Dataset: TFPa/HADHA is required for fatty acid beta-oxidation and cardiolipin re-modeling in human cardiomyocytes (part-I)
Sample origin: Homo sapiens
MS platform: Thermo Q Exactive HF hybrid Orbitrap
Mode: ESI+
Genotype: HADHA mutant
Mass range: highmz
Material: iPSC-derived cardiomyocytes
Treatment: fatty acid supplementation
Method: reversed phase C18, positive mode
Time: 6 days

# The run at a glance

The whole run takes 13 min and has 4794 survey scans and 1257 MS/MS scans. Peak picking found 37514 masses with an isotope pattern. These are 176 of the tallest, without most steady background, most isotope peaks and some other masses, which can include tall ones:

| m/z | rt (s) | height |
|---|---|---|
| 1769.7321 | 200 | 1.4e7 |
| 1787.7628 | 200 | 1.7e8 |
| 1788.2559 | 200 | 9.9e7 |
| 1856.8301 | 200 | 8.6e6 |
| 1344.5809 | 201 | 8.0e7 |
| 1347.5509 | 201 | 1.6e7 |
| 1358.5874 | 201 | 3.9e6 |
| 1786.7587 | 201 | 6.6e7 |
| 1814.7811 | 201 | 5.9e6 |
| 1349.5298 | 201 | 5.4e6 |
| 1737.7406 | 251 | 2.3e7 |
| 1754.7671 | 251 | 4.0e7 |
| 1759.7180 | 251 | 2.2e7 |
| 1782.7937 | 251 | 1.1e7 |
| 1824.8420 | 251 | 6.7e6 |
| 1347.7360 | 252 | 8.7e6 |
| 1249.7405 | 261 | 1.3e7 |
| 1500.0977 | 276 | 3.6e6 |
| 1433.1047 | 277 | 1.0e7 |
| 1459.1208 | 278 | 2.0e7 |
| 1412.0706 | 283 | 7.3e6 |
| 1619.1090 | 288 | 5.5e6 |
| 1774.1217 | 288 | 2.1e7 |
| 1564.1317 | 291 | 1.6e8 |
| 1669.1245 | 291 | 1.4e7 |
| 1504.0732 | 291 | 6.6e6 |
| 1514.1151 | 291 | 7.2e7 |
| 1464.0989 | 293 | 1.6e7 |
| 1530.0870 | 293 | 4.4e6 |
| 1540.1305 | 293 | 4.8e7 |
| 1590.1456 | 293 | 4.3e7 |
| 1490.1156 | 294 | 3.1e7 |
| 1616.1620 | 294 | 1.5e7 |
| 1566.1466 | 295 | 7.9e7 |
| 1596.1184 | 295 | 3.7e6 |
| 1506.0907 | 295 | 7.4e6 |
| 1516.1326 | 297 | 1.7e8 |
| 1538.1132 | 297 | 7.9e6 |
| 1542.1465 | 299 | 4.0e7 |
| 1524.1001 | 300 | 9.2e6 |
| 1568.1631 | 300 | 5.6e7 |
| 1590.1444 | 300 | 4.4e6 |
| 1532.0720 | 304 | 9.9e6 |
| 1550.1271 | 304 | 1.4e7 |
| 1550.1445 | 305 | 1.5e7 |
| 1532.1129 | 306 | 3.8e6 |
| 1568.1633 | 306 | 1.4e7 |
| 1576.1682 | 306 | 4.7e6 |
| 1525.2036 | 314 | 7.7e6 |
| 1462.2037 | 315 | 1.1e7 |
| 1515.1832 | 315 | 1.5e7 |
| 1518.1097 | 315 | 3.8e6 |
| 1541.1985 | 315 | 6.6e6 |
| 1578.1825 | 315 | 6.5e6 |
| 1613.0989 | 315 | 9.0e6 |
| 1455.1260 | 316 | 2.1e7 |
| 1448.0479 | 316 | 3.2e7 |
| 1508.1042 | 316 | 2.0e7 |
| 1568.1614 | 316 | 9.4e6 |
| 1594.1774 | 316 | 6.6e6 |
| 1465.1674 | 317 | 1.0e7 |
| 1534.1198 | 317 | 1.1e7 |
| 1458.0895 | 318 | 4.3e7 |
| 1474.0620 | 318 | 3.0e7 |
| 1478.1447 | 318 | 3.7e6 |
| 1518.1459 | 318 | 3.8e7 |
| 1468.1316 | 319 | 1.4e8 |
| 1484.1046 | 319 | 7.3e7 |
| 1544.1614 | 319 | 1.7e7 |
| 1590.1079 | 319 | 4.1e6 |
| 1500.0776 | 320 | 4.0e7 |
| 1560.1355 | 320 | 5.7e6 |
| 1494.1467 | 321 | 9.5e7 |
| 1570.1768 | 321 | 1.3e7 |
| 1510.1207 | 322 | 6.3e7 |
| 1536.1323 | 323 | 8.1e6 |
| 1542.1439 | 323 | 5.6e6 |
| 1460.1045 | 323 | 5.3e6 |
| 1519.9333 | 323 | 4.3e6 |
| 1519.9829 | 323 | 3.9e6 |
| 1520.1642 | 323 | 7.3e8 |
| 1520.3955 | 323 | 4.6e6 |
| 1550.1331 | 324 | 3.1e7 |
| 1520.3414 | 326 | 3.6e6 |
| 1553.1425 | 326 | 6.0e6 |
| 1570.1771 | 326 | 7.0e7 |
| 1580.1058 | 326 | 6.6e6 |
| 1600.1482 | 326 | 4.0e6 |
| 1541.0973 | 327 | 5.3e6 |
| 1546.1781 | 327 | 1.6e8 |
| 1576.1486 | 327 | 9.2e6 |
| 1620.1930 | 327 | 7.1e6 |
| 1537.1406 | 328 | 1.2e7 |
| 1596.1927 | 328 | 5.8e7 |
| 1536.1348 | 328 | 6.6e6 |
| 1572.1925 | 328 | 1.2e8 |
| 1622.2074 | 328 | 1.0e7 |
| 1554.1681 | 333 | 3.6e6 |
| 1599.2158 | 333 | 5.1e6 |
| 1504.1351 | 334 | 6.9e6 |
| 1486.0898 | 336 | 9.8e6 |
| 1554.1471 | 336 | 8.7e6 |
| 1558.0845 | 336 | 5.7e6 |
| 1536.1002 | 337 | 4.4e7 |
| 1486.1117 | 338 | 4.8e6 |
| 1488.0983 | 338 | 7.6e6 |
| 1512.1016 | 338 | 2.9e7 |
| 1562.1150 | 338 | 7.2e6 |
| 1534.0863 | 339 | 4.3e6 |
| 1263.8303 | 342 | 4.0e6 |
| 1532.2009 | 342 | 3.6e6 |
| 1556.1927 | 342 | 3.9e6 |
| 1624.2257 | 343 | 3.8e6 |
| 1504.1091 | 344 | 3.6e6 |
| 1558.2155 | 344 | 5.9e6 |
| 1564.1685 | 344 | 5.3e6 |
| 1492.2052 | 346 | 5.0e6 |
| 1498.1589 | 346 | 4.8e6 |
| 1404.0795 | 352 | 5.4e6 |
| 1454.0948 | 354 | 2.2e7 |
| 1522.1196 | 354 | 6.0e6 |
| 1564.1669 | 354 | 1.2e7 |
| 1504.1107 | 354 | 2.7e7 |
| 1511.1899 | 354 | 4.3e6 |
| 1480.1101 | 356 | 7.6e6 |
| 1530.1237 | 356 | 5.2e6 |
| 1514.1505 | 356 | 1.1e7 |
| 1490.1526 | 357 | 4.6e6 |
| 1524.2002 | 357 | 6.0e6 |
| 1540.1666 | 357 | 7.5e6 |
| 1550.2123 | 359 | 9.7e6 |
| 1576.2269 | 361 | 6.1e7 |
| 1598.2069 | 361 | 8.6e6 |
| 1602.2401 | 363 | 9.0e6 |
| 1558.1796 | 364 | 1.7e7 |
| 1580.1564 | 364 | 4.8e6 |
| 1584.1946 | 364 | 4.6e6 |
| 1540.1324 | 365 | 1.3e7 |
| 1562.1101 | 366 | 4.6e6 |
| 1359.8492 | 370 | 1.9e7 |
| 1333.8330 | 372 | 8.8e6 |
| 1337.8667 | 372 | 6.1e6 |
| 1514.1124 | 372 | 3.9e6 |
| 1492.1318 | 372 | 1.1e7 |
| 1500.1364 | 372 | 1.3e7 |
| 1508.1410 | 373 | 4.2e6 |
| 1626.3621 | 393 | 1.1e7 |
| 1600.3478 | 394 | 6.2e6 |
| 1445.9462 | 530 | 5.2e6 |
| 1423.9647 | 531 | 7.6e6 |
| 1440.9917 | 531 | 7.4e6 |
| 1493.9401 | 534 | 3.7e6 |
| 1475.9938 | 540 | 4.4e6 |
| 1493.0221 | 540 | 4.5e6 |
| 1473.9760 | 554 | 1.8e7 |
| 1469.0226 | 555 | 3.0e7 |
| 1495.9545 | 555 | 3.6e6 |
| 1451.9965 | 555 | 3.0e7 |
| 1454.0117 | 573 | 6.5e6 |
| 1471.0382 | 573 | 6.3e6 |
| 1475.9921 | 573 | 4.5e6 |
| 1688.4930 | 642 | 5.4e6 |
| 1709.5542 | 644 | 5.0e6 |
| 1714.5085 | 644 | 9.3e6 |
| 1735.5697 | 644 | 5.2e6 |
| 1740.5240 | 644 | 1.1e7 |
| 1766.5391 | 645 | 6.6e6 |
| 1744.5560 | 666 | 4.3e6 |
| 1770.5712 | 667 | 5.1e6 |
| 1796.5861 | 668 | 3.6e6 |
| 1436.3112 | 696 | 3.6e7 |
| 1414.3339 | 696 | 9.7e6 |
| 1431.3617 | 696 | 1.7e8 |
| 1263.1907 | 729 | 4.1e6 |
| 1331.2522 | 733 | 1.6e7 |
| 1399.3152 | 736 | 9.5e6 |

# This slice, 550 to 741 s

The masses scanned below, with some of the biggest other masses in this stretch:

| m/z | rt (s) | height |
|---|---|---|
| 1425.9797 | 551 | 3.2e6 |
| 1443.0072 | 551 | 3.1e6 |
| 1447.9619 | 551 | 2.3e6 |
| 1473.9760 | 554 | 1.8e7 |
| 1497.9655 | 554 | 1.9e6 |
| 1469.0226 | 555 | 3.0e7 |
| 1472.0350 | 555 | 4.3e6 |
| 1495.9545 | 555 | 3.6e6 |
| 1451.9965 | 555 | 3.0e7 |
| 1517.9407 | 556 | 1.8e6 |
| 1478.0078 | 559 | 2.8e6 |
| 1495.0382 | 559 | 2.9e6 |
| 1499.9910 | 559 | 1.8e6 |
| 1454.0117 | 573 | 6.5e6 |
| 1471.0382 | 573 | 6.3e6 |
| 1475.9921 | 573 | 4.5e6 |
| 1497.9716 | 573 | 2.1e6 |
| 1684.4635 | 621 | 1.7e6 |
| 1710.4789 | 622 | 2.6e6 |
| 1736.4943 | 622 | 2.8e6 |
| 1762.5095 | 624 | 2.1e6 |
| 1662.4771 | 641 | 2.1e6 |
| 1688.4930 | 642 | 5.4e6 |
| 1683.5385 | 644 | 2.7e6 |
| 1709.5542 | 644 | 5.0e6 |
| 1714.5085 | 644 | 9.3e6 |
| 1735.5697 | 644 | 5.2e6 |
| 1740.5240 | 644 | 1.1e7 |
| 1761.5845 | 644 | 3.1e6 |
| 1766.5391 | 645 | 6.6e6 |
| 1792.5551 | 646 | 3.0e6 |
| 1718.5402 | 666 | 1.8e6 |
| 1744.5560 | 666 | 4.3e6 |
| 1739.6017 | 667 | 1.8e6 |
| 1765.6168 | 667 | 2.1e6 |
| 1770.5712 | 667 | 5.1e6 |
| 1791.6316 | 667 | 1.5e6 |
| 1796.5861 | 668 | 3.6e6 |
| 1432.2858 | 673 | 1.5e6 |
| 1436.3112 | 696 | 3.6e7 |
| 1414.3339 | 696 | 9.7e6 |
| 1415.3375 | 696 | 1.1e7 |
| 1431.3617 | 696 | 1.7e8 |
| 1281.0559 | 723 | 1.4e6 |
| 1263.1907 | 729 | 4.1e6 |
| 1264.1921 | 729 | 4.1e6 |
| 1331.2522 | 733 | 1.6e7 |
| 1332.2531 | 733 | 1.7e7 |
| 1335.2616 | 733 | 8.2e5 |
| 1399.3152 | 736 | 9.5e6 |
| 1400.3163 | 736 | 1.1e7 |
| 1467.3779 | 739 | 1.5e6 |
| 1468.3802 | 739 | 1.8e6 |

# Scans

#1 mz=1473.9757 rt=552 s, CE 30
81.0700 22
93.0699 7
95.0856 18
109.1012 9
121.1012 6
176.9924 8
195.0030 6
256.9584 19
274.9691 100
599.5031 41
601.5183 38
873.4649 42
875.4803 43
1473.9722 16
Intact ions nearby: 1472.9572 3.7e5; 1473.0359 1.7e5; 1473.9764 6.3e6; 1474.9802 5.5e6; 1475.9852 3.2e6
Likely the lipid CL 72:7 (C81H144O17P2, [M+Na]+).

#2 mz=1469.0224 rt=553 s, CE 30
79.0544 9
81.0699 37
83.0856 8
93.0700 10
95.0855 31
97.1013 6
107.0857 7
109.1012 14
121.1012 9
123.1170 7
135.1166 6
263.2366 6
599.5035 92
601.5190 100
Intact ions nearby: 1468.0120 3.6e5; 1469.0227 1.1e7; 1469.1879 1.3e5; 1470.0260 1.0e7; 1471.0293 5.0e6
Elutes with scan 1, and together they fit one molecule, C81H144O17P2, as [M+Na]+ there and [M+NH4]+ here. That would make the ion C81H148NO17P2+.

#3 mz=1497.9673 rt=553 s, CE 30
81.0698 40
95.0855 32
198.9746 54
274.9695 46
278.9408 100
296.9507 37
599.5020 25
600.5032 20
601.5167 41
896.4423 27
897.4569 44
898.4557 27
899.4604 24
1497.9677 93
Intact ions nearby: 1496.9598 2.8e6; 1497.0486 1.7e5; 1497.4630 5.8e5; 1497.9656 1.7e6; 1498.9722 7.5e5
Low-mass fragments fit 95.0855 C7H11+, 81.0698 C6H9+.

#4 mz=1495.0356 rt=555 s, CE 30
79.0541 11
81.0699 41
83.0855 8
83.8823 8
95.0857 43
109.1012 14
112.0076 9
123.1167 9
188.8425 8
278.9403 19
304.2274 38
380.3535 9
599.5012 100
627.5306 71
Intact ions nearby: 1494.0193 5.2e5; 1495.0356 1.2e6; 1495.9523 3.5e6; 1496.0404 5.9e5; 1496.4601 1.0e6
Ion formula probably C83H150NO17P2+. Much of the strong signal is not assigned to this ion.

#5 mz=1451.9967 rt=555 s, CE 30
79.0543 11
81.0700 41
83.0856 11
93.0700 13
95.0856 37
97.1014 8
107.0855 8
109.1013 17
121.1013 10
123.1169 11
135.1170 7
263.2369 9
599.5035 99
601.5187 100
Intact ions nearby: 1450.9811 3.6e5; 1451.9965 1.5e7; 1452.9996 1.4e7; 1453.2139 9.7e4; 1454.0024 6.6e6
Elutes with scan 1, and the two masses fit one molecule, C81H144O17P2, as [M+Na]+ there and [M+H]+ here. That would make the ion C81H145O17P2+.

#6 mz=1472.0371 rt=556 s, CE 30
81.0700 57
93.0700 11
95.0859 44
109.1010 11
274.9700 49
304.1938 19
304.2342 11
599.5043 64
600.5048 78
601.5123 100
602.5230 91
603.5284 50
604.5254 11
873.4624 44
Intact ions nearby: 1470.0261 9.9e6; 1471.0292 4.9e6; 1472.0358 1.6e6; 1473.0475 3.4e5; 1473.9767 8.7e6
Low-mass fragments fit 109.1010 C8H13+, 95.0859 C7H11+, 93.0700 C7H9+, 81.0700 C6H9+.

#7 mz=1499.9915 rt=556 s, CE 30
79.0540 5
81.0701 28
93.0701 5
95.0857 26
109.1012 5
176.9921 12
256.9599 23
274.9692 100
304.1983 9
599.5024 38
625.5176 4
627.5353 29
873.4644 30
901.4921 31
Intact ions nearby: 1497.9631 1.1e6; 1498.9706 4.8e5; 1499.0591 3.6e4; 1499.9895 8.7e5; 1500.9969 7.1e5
Appears at about the same time as scan 4, and the two masses fit one molecule, C83H146O17P2, as [M+NH4]+ there and [M+Na]+ here. So this ion is probably C83H146NaO17P2+.
Assigned peaks: 79.0540 C6H7+; 81.0701 C6H9+; 93.0701 C7H9+; 95.0857 C7H11+; 109.1012 C8H13+; 176.9921 C3H7NaO5P+; 274.9692 C3H10NaO9P2+

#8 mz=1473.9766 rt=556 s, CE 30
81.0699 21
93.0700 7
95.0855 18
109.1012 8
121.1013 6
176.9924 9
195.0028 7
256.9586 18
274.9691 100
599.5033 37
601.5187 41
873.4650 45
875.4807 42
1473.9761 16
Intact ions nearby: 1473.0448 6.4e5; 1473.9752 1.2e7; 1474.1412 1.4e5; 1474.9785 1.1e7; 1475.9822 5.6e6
Likely the lipid CL 72:7 (C81H144O17P2, [M+Na]+).

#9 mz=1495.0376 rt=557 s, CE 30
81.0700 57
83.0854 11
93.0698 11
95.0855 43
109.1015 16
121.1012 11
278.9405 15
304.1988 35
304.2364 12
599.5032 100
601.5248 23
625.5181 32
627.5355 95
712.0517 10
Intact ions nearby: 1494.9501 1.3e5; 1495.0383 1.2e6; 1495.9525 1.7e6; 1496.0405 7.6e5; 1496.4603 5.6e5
Ion formula probably C83H150NO17P2+. Much of the strong signal is not assigned to this ion.

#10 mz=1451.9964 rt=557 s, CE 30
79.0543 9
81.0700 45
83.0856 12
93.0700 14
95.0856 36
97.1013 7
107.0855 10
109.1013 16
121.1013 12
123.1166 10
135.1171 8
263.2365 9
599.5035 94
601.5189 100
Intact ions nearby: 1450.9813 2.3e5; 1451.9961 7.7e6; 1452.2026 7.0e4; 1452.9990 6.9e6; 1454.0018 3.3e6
Elutes with scan 1, and the two masses fit one molecule, C81H144O17P2, as [M+Na]+ there and [M+H]+ here. That would make the ion C81H145O17P2+.

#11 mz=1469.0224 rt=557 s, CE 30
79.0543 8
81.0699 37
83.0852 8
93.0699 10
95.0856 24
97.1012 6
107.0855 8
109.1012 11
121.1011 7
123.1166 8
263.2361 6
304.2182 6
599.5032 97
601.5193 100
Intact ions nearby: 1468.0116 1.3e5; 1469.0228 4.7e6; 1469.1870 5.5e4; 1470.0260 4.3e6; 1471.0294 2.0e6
Comes out with scan 1, and the two masses fit one molecule, C81H144O17P2, as [M+Na]+ there and [M+NH4]+ here. The ion is then C81H148NO17P2+.

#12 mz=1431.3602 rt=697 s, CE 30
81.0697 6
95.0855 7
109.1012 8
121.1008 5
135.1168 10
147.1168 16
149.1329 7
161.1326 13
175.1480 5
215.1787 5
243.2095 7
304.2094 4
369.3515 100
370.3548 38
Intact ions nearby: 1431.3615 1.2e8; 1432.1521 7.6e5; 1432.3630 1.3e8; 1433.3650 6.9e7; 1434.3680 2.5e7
Low-mass fragments fit 161.1326 C12H17+, 149.1329 C11H17+, 147.1168 C11H15+, 135.1168 C10H15+, 121.1008 C9H13+, 109.1012 C8H13+, 95.0855 C7H11+, 81.0697 C6H9+.

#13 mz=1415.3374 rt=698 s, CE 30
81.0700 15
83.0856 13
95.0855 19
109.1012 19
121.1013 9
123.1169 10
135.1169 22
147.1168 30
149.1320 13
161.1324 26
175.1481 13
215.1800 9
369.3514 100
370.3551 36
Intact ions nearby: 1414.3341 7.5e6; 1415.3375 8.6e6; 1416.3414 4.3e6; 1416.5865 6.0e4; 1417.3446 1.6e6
Low-mass fragments fit 161.1324 C12H17+, 149.1320 C11H17+, 147.1168 C11H15+, 135.1169 C10H15+, 123.1169 C9H15+, 121.1013 C9H13+, 109.1012 C8H13+, 95.0855 C7H11+, 83.0856 C6H11+, 81.0700 C6H9+.

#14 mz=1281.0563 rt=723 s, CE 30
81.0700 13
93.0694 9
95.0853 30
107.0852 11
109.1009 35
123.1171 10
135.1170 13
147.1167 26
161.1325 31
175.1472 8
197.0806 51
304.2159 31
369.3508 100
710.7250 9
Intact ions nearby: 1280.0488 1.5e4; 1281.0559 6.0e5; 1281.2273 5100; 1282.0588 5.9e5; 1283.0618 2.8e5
Low-mass fragments fit 161.1325 C12H17+, 147.1167 C11H15+, 135.1170 C10H15+, 123.1171 C9H15+, 109.1009 C8H13+, 107.0852 C8H11+, 95.0853 C7H11+, 93.0694 C7H9+, 81.0700 C6H9+.

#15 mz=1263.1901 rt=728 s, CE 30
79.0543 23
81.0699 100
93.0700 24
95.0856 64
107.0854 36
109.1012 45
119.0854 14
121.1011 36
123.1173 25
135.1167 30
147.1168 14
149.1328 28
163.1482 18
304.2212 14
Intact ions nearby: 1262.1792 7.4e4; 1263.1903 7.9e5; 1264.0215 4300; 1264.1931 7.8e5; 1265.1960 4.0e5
Low-mass fragments fit 163.1482 C12H19+, 149.1328 C11H17+, 147.1168 C11H15+, 135.1167 C10H15+, 123.1173 C9H15+, 121.1011 C9H13+, 119.0854 C9H11+, 109.1012 C8H13+, 107.0854 C8H11+, 95.0856 C7H11+, 93.0700 C7H9+, 81.0699 C6H9+, 79.0543 C6H7+.

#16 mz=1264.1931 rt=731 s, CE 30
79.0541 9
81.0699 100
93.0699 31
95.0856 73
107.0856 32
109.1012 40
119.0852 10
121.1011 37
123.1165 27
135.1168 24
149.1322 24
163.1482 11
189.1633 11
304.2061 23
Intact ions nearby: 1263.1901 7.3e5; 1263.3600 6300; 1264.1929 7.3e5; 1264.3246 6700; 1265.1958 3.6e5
Low-mass fragments fit 163.1482 C12H19+, 149.1322 C11H17+, 135.1168 C10H15+, 123.1165 C9H15+, 121.1011 C9H13+, 119.0852 C9H11+, 109.1012 C8H13+, 107.0856 C8H11+, 95.0856 C7H11+, 93.0699 C7H9+, 81.0699 C6H9+, 79.0541 C6H7+.

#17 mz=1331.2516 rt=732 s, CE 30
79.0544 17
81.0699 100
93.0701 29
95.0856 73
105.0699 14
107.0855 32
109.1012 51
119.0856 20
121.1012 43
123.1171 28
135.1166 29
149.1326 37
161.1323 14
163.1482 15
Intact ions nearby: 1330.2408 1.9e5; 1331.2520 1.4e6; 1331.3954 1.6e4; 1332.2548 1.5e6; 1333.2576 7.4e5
Low-mass fragments fit 163.1482 C12H19+, 161.1323 C12H17+, 149.1326 C11H17+, 135.1166 C10H15+, 123.1171 C9H15+, 121.1012 C9H13+, 119.0856 C9H11+, 109.1012 C8H13+, 107.0855 C8H11+, 105.0699 C8H9+, 95.0856 C7H11+, 93.0701 C7H9+, 81.0699 C6H9+, 79.0544 C6H7+.

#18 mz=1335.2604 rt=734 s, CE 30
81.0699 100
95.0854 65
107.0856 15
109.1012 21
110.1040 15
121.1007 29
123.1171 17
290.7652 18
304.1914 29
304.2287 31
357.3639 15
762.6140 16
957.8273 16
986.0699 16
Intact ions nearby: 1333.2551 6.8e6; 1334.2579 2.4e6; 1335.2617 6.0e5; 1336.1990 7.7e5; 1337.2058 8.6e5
Low-mass fragments fit 123.1171 C9H15+, 121.1007 C9H13+, 109.1012 C8H13+, 107.0856 C8H11+, 95.0854 C7H11+, 81.0699 C6H9+.

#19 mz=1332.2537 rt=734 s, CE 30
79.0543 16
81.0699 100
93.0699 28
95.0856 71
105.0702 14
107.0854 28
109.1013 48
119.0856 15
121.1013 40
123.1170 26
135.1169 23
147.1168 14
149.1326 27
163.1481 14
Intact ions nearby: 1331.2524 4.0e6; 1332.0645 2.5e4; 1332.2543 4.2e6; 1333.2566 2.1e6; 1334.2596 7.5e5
Low-mass fragments fit 163.1481 C12H19+, 149.1326 C11H17+, 147.1168 C11H15+, 135.1169 C10H15+, 123.1170 C9H15+, 121.1013 C9H13+, 119.0856 C9H11+, 109.1013 C8H13+, 107.0854 C8H11+, 105.0702 C8H9+, 95.0856 C7H11+, 93.0699 C7H9+, 81.0699 C6H9+, 79.0543 C6H7+.

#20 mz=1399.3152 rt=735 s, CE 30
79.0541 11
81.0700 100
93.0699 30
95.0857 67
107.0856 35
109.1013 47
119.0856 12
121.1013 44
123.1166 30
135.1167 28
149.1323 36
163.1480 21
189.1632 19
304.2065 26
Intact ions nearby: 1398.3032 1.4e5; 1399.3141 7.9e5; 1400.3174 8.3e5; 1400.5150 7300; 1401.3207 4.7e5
Low-mass fragments fit 163.1480 C12H19+, 149.1323 C11H17+, 135.1167 C10H15+, 123.1166 C9H15+, 121.1013 C9H13+, 119.0856 C9H11+, 109.1013 C8H13+, 107.0856 C8H11+, 95.0857 C7H11+, 93.0699 C7H9+, 81.0700 C6H9+, 79.0541 C6H7+.

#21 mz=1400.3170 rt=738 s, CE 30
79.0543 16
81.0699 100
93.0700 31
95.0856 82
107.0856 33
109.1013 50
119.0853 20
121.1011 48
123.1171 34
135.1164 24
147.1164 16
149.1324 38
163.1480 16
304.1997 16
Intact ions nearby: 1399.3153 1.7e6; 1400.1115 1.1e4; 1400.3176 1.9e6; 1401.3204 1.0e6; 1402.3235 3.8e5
Low-mass fragments fit 163.1480 C12H19+, 149.1324 C11H17+, 147.1164 C11H15+, 135.1164 C10H15+, 123.1171 C9H15+, 121.1011 C9H13+, 119.0853 C9H11+, 109.1013 C8H13+, 107.0856 C8H11+, 95.0856 C7H11+, 93.0700 C7H9+, 81.0699 C6H9+, 79.0543 C6H7+.

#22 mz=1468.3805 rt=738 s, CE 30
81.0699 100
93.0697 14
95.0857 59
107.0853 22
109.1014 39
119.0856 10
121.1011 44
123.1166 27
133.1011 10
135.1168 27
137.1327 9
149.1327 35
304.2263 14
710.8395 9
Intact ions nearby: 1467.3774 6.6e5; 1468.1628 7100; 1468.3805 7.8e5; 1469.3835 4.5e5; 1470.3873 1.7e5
Low-mass fragments fit 149.1327 C11H17+, 137.1327 C10H17+, 135.1168 C10H15+, 133.1011 C10H13+, 123.1166 C9H15+, 121.1011 C9H13+, 119.0856 C9H11+, 109.1014 C8H13+, 107.0853 C8H11+, 95.0857 C7H11+, 93.0697 C7H9+, 81.0699 C6H9+.

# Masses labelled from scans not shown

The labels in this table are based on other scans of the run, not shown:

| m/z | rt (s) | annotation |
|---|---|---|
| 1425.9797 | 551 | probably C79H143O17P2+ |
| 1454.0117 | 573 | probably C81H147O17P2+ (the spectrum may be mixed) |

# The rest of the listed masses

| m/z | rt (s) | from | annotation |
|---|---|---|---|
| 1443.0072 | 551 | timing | probably [M+NH4]+ of the molecule that gives 1425.9797 (C79H142O17P2) |
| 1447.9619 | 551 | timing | probably [M+Na]+ of the molecule that gives 1425.9797 (C79H142O17P2) |
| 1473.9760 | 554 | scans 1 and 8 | likely CL 72:7, C81H144O17P2 [M+Na]+ |
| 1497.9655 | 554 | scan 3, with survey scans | probably an isotope peak of 1495.9545 |
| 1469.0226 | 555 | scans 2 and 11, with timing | probably [M+NH4]+ of the molecule that gives 1473.9760 (likely CL 72:7) |
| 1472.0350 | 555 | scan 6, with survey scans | probably an isotope peak of 1469.0226 |
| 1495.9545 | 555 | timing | probably [M+2Na-H]+ of the molecule that gives 1473.9760 (likely CL 72:7) |
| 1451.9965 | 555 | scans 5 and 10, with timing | probably [M+H]+ of the molecule that gives 1473.9760 (likely CL 72:7) |
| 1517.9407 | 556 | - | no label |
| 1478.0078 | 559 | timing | probably [M+H]+ of the molecule that gives 1495.0382 (tentatively C83H146O17P2) |
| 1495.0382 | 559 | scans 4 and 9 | tentatively C83H150NO17P2+ (the spectrum may be mixed), which with 1478.0078 and 1499.9910 fits [M+NH4]+ of C83H146O17P2 |
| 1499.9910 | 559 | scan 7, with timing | probably [M+Na]+ of the molecule that gives 1495.0382 (tentatively C83H146O17P2) |
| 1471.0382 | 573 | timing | probably [M+NH4]+ of the molecule that gives 1454.0117 (C81H146O17P2) |
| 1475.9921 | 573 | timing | probably [M+Na]+ of the molecule that gives 1454.0117 (C81H146O17P2) |
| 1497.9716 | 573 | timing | probably [M+2Na-H]+ of the molecule that gives 1454.0117 (C81H146O17P2) |
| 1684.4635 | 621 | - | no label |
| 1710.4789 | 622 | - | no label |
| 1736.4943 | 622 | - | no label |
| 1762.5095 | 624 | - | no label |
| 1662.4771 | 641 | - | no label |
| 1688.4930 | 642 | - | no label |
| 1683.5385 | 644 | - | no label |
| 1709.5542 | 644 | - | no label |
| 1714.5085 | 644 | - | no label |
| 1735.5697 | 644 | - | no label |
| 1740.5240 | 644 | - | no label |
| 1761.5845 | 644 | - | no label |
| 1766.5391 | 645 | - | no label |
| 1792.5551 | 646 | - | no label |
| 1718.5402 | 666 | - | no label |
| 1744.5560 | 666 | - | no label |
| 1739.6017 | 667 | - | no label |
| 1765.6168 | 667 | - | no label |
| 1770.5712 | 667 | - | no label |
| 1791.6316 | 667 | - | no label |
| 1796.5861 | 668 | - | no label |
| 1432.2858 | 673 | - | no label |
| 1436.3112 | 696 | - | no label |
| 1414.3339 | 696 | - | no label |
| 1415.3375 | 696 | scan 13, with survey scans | probably an isotope peak of 1414.3339 |
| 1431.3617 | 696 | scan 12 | no label |
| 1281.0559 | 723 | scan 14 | no label |
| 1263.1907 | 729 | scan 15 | no label |
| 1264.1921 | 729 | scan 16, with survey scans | probably an isotope peak of 1263.1907 |
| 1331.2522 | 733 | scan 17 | no label |
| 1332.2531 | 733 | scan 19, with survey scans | probably an isotope peak of 1331.2522 |
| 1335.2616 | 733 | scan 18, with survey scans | probably an isotope peak of 1331.2522 |
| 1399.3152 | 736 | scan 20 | no label |
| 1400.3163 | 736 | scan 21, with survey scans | probably an isotope peak of 1399.3152 |
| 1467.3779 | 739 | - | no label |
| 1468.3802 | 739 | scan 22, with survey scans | probably an isotope peak of 1467.3779 |

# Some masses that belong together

- At 551 s, 3 masses probably come from one molecule, C79H142O17P2: 1425.9797 [M+H]+, 1447.9619 [M+Na]+ and 1443.0072 [M+NH4]+.
- At 554 s, 4 masses probably come from one molecule, likely CL 72:7 (C81H144O17P2): 1473.9760 [M+Na]+, 1451.9965 [M+H]+, 1469.0226 [M+NH4]+ and 1495.9545 [M+2Na-H]+.
- At 559 s, 3 masses probably come from one molecule, C83H146O17P2: 1495.0382 [M+NH4]+, 1478.0078 [M+H]+ and 1499.9910 [M+Na]+.
- At 573 s, 4 masses probably come from one molecule, C81H146O17P2: 1454.0117 [M+H]+, 1475.9921 [M+Na]+, 1471.0382 [M+NH4]+ and 1497.9716 [M+2Na-H]+.